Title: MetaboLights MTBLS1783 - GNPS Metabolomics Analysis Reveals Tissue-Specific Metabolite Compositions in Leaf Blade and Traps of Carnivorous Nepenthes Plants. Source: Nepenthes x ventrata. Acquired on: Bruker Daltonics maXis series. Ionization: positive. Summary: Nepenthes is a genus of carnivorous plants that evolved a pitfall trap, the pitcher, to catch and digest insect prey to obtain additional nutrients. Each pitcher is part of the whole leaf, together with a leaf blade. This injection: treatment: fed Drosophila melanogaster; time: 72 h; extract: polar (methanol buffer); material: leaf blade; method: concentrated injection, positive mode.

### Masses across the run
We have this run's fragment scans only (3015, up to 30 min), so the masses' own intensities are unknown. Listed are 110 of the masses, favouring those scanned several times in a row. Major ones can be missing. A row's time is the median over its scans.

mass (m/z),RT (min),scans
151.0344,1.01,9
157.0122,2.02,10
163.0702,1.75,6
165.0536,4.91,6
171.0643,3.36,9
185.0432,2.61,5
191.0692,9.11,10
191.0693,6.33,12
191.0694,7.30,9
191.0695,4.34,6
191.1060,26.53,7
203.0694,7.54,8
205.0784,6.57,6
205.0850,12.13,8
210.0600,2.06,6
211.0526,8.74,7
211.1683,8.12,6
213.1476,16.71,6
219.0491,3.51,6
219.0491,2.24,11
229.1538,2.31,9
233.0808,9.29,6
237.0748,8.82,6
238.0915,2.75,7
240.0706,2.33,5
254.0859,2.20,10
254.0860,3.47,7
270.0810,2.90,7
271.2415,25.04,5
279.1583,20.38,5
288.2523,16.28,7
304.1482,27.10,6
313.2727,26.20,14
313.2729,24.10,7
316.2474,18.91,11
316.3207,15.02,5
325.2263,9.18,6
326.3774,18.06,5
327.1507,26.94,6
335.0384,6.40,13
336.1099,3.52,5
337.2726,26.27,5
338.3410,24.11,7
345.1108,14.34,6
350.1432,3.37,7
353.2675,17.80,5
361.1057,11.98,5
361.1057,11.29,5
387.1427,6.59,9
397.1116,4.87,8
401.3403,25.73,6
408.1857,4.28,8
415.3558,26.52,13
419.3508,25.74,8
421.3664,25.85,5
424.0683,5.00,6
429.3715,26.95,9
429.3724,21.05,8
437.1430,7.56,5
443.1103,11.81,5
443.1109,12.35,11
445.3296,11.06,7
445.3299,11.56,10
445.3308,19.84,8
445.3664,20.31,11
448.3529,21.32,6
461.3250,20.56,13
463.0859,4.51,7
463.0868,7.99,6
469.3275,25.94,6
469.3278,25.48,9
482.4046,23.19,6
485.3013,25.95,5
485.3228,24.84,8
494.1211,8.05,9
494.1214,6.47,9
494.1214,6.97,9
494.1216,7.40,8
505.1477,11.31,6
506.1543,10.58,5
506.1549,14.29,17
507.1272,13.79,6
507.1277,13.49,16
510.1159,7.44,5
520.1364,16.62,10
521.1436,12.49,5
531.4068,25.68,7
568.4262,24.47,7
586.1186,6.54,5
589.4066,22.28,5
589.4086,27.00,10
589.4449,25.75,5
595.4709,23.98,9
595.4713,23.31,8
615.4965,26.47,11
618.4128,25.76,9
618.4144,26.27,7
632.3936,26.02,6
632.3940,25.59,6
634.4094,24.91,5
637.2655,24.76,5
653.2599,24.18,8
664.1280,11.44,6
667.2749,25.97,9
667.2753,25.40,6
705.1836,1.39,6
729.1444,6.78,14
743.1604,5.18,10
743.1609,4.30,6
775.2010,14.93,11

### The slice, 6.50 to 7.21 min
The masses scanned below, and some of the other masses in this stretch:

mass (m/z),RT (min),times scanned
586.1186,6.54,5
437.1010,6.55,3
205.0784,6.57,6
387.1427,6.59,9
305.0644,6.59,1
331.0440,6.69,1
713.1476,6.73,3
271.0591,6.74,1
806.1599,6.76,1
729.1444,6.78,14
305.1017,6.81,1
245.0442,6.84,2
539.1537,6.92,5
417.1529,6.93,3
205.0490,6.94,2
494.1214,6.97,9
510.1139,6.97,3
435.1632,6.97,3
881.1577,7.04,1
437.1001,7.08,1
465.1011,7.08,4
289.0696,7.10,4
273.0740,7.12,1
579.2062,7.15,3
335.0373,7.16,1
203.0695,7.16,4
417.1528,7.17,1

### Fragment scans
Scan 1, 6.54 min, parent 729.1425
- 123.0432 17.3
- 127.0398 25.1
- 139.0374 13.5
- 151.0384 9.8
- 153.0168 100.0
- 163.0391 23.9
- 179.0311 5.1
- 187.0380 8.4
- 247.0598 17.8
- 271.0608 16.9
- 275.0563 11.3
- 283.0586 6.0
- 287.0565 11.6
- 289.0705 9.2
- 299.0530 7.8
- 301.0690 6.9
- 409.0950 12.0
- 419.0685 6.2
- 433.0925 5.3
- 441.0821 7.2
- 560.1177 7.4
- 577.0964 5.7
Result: C37H29O16+; most likely C37H28O16 as [M+H]+. No structure assigned.

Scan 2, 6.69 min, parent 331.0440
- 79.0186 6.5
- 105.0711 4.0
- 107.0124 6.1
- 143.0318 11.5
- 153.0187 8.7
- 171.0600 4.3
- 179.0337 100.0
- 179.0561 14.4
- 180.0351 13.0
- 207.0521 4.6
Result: Best ion formula, uncertain: C16H11O8+. A better scan would help confirm this.
Annotated peaks: 179.0337: C9H7O4+ (C7H4O4 lost); 153.0187: C7H5O4+ (C9H6O4 lost); 79.0186: C5H3O+

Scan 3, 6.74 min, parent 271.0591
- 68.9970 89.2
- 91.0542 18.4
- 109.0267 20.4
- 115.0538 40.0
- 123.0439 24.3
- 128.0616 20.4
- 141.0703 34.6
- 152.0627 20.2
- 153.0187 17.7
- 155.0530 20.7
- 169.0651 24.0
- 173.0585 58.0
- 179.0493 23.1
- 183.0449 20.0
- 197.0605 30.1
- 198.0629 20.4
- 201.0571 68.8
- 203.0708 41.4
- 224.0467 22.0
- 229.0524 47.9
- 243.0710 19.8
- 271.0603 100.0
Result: Ion formula C15H11O5+; adduct and structure open. Possibly formed in the source.

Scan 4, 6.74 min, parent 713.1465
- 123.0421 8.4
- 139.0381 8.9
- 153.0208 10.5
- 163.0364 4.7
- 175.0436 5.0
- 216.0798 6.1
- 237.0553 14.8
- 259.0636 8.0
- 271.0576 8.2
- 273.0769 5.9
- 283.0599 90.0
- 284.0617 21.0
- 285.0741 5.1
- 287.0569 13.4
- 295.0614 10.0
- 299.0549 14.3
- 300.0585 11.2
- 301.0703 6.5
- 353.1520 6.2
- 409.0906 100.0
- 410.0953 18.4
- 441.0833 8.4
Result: C37H29O15+; most likely C37H28O15 as [M+H]+. No structure assigned.
Annotated peaks: 409.0906: C22H17O8+; 353.1520: C25H21O2+; 301.0703: C16H13O6+; 299.0549: C16H11O6+; 285.0741: C16H13O5+; 283.0599: C16H11O5+; 139.0381: C7H7O3+

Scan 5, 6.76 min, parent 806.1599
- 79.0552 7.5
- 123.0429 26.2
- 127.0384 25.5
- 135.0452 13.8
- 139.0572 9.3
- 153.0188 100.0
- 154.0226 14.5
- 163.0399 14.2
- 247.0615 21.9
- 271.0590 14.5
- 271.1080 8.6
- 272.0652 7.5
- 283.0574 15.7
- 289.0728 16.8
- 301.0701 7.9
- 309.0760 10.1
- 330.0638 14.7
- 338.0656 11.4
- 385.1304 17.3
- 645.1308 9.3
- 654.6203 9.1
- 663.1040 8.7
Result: Small ions: 127.0384 C6H7O3+. Formula: undetermined. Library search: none.

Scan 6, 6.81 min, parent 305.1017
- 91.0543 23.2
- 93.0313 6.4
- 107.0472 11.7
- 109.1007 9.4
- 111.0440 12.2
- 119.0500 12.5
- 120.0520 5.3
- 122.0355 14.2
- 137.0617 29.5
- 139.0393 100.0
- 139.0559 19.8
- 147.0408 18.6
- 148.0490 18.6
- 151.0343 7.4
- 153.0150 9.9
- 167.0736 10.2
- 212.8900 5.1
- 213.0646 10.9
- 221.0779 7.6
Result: C16H17O6+; most likely C16H16O6 as [M+H]+. No structure assigned.
Possible structures for C16H16O6 [M+H]+ (probability): Symplocosidin, COc1cc(C2Oc3cc(O)cc(O)c3CC2O)ccc1O 0.38; Meciadanol, COC1Cc2c(O)cc(O)cc2OC1c1ccc(O)c(O)c1 0.11; 4'-O-Methylcatechin, COc1ccc(C2Oc3cc(O)cc(O)c3CC2O)cc1O 0.04; Cc1cc(C2Oc3cc(O)cc(O)c3CC2O)cc(O)c1O 0.03; Cc1c(C2Oc3cc(O)cc(O)c3CC2O)ccc(O)c1O 0.03; other 0.41
Annotated peaks: 139.0393: C7H7O3+ (C9H10O3 lost); 122.0355: C7H6O2+•; 111.0440: C6H7O2+ (C10H10O4 lost); 109.1007: C8H13+ (C8H4O6 lost); 91.0543: C7H7+

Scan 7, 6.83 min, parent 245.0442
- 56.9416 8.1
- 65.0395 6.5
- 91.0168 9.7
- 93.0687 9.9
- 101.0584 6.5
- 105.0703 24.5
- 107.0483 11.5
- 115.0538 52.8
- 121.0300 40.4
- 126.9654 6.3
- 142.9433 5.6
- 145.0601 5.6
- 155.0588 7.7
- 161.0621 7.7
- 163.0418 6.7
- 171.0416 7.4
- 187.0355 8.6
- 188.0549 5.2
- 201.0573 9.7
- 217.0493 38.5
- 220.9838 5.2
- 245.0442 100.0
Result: Best ion formula, uncertain: C13H9O5+. Possibly formed in the source.

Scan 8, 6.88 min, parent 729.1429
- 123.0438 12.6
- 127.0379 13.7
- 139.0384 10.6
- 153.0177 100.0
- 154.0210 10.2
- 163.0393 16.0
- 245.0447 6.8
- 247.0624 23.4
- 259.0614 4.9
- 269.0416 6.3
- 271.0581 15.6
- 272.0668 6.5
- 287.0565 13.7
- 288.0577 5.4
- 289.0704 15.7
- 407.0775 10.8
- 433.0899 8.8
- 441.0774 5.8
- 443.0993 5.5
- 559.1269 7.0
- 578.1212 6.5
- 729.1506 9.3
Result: C37H29O16+; most likely C37H28O16 as [M+H]+. No structure assigned.
Annotated peaks: 729.1506: precursor; 433.0899: C24H17O8+; 289.0704: C15H13O6+; 245.0447: C13H9O5+; 163.0393: C9H7O3+; 153.0177: C7H5O4+; 139.0384: C7H7O3+; 127.0379: C6H7O3+; 123.0438: C7H7O2+

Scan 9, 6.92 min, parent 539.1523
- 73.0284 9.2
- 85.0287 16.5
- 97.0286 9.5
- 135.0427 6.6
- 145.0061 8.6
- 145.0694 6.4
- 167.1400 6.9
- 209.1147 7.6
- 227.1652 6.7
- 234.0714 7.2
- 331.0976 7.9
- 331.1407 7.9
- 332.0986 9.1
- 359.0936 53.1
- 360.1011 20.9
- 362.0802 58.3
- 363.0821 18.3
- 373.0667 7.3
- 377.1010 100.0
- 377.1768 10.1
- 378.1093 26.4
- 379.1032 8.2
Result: Best ion formula, uncertain: C28H27O11+. A better scan would help confirm this.

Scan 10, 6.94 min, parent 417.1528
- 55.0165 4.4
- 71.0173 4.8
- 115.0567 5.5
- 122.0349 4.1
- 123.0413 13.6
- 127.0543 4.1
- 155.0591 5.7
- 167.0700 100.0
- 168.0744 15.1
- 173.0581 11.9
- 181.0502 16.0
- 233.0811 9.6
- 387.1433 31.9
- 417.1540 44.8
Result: C22H25O8+; most likely C22H24O8 as [M+H]+. No structure assigned. A better scan would help confirm this.
Annotated peaks: 417.1540: precursor; 387.1433: C21H23O7+ (CH2O lost); 233.0811: C13H13O4+ (C9H12O4 lost); 167.0700: C9H11O3+; 127.0543: C10H7+

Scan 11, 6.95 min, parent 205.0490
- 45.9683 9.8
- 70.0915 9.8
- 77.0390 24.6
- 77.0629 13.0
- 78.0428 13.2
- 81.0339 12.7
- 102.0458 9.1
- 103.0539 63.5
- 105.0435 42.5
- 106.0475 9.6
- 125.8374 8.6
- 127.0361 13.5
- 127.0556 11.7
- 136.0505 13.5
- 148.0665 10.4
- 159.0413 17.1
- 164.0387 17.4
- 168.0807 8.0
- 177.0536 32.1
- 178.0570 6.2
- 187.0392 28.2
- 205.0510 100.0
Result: Precursor loses H2O to 187.0392, CO to 177.0536. Small ions: 103.0539 C8H7+, 81.0339 C5H5O+, 77.0390 C6H5+. Formula: undetermined. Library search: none.

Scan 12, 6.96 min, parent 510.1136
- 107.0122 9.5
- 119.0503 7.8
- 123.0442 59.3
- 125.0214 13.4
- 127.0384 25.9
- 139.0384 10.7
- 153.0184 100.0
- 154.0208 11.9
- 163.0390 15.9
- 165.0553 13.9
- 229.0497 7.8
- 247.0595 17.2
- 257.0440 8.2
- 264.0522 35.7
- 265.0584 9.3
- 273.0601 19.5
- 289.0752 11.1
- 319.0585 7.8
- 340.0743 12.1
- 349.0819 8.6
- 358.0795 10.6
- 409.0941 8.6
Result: Small ions: 139.0384 C7H7O3+, 127.0384 C6H7O3+, 123.0442 C7H7O2+. Formula: undetermined. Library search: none.

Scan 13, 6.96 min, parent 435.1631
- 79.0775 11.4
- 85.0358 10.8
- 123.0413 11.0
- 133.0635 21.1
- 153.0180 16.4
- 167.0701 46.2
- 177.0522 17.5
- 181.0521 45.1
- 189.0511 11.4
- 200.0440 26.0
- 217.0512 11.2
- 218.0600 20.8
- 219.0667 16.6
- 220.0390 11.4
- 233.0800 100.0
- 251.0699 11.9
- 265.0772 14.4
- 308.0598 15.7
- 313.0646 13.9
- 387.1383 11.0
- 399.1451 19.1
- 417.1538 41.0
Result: Best ion formula, uncertain: C22H27O9+. This ion alone may not settle the call.

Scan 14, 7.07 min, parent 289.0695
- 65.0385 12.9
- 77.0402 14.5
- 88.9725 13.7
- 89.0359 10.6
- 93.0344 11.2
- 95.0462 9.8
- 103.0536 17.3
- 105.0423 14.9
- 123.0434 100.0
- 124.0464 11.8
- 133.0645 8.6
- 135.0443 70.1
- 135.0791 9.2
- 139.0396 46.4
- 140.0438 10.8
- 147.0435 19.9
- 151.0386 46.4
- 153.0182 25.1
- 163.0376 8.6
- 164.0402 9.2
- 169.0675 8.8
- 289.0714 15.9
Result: Ion formula C15H13O6+; adduct and structure open. A better scan would help confirm this.
Annotated peaks: 289.0714: precursor; 163.0376: C9H7O3+ (C6H6O3 lost); 153.0182: C7H5O4+ (C8H8O2 lost); 151.0386: C8H7O3+ (C7H6O3 lost); 147.0435: C9H7O2+ (C6H6O4 lost); 139.0396: C7H7O3+ (C8H6O3 lost); 135.0443: C8H7O2+ (C7H6O4 lost); 133.0645: C9H9O+ (C6H4O5 lost); 123.0434: C7H7O2+ (C8H6O4 lost); 103.0536: C8H7+ (C7H6O6 lost); 65.0385: C5H5+

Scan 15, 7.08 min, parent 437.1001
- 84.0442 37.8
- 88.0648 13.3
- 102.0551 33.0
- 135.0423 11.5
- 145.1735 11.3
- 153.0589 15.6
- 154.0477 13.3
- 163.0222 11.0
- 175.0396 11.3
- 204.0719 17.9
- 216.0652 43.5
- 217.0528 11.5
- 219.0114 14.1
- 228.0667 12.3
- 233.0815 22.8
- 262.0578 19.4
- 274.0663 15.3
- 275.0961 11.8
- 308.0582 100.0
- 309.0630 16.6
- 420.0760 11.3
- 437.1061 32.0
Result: Precursor loses C5H7NO3 to 308.0582. Small ions: 102.0551 C4H8NO2+, 84.0442 C4H6NO+. Often a marker: 84.0442 (glutamate or glutamine fragment); isomers are possible. Formula: undetermined. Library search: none.

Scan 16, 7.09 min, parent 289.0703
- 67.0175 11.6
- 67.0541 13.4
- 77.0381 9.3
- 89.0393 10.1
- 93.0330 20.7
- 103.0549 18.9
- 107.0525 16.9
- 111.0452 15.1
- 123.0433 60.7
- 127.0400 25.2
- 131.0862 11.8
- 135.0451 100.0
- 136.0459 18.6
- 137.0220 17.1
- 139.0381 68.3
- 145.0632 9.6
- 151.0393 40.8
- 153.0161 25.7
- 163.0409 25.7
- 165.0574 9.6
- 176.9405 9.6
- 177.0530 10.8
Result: Ion formula C15H13O6+; adduct and structure open. A better scan would help confirm this.
Annotated peaks: 151.0393: C8H7O3+ (C7H6O3 lost); 139.0381: C7H7O3+ (C8H6O3 lost); 137.0220: C7H5O3+ (C8H8O3 lost); 123.0433: C7H7O2+ (C8H6O4 lost); 103.0549: C8H7+ (C7H6O6 lost); 93.0330: C6H5O+ (C9H8O5 lost); 89.0393: C7H5+; 77.0381: C6H5+; 67.0541: C5H7+; 67.0175: C4H3O+

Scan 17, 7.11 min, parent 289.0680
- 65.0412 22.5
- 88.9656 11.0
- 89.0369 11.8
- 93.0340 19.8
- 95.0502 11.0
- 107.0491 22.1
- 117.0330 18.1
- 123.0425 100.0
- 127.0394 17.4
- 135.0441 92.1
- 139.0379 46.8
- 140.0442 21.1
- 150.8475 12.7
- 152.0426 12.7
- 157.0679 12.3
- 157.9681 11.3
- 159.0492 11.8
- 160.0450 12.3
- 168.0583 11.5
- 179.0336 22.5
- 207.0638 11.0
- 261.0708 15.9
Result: Small ions: 127.0394 C6H7O3+, 107.0491 C7H7O+. Formula: undetermined. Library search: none.

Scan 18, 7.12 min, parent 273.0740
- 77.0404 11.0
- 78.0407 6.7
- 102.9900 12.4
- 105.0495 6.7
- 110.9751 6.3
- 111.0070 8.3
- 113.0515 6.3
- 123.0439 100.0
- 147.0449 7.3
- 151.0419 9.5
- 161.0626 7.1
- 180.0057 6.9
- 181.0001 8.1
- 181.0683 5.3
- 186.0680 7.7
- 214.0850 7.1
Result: C15H13O5+; most likely C15H12O5 as [M+H]+. No structure assigned. A better scan would help confirm this.
Annotated peaks: 123.0439: C7H7O2+ (C8H6O3 lost); 111.0070: C5H3O3+ (C10H10O2 lost)

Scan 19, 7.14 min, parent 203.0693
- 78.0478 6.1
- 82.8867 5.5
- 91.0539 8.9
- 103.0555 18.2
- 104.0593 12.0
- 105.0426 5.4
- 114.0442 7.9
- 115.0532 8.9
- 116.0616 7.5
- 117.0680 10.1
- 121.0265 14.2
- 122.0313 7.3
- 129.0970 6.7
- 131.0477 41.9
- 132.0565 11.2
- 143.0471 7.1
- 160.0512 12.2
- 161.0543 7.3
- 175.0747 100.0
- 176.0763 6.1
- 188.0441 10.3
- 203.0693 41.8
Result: Best ion formula, uncertain: C12H11O3+. The call may need more than this one scan.
Annotated peaks: 203.0693: precursor; 175.0747: C11H11O2+ (CO lost); 160.0512: C10H8O2+•; 132.0565: C9H8O+•; 115.0532: C9H7+ (C3H4O3 lost); 91.0539: C7H7+ (C5H4O3 lost)

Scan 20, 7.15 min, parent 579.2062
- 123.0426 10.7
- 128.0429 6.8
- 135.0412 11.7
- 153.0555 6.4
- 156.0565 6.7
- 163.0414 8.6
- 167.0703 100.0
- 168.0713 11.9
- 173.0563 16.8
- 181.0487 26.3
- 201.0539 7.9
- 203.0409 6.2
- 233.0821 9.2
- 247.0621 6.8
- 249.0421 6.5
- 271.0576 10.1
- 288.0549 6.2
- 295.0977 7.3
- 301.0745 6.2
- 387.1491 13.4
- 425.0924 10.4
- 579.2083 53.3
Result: Small ions: 167.0703 C9H11O3+. Formula: undetermined. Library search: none.

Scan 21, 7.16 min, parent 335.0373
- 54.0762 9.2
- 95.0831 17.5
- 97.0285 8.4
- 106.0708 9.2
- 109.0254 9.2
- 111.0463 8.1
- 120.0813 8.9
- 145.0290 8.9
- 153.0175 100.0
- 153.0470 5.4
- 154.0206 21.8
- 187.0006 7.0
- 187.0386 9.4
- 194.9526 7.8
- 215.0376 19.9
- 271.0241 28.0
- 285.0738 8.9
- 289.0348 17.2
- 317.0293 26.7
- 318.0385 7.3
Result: C15H11O9+; most likely C15H10O9 as [M+H]+. No structure assigned. A better scan would help confirm this.
Annotated peaks: 317.0293: C15H9O8+ (H2O lost); 289.0348: C14H9O7+ (CH2O2 lost); 187.0386: C11H7O3+ (C4H4O6 lost); 153.0175: C7H5O4+ (C8H6O5 lost); 145.0290: C9H5O2+ (C6H6O7 lost); 97.0285: C5H5O2+

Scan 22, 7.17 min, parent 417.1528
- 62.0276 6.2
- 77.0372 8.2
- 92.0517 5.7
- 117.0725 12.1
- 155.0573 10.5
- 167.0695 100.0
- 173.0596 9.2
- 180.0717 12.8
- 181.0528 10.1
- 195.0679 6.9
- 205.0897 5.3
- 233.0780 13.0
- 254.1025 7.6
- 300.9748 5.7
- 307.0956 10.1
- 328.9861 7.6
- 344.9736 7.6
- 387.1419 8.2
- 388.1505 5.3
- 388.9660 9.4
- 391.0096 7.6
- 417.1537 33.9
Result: C22H25O8+; most likely C22H24O8 as [M+H]+. No structure assigned. A better scan would help confirm this.
Annotated peaks: 417.1537: precursor; 387.1419: C21H23O7+ (CH2O lost); 307.0956: C19H15O4+; 173.0596: C11H9O2+; 167.0695: C9H11O3+

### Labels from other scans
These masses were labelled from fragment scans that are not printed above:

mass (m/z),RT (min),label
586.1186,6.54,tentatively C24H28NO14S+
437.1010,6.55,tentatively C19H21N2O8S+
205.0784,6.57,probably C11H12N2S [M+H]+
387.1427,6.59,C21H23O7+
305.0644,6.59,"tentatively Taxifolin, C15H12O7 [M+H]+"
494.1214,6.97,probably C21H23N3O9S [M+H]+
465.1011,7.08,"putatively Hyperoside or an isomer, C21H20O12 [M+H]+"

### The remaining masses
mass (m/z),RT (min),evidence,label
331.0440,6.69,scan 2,tentatively C16H11O8+
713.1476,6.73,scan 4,probably C37H28O15 [M+H]+
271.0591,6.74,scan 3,probably C15H11O5+
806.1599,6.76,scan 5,unassigned
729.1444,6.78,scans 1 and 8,probably C37H28O16 [M+H]+
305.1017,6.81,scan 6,probably C16H16O6 [M+H]+
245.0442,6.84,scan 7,tentatively C13H9O5+
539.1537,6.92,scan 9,tentatively C28H27O11+
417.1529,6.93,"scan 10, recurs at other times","probably C22H24O8 [M+H]+ (perhaps background, or a peak's tail)"
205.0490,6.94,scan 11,unassigned
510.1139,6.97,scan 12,unassigned
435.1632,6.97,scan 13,tentatively C22H27O9+
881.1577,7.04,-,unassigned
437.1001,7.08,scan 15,unassigned
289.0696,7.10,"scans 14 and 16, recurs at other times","probably C15H13O6+ (perhaps background, or a peak's tail)"
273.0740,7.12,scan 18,probably C15H12O5 [M+H]+
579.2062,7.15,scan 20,unassigned
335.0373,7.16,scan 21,probably C15H10O9 [M+H]+
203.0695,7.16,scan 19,tentatively C12H11O3+
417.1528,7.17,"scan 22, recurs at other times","probably C22H24O8 [M+H]+ (perhaps background, or a peak's tail)"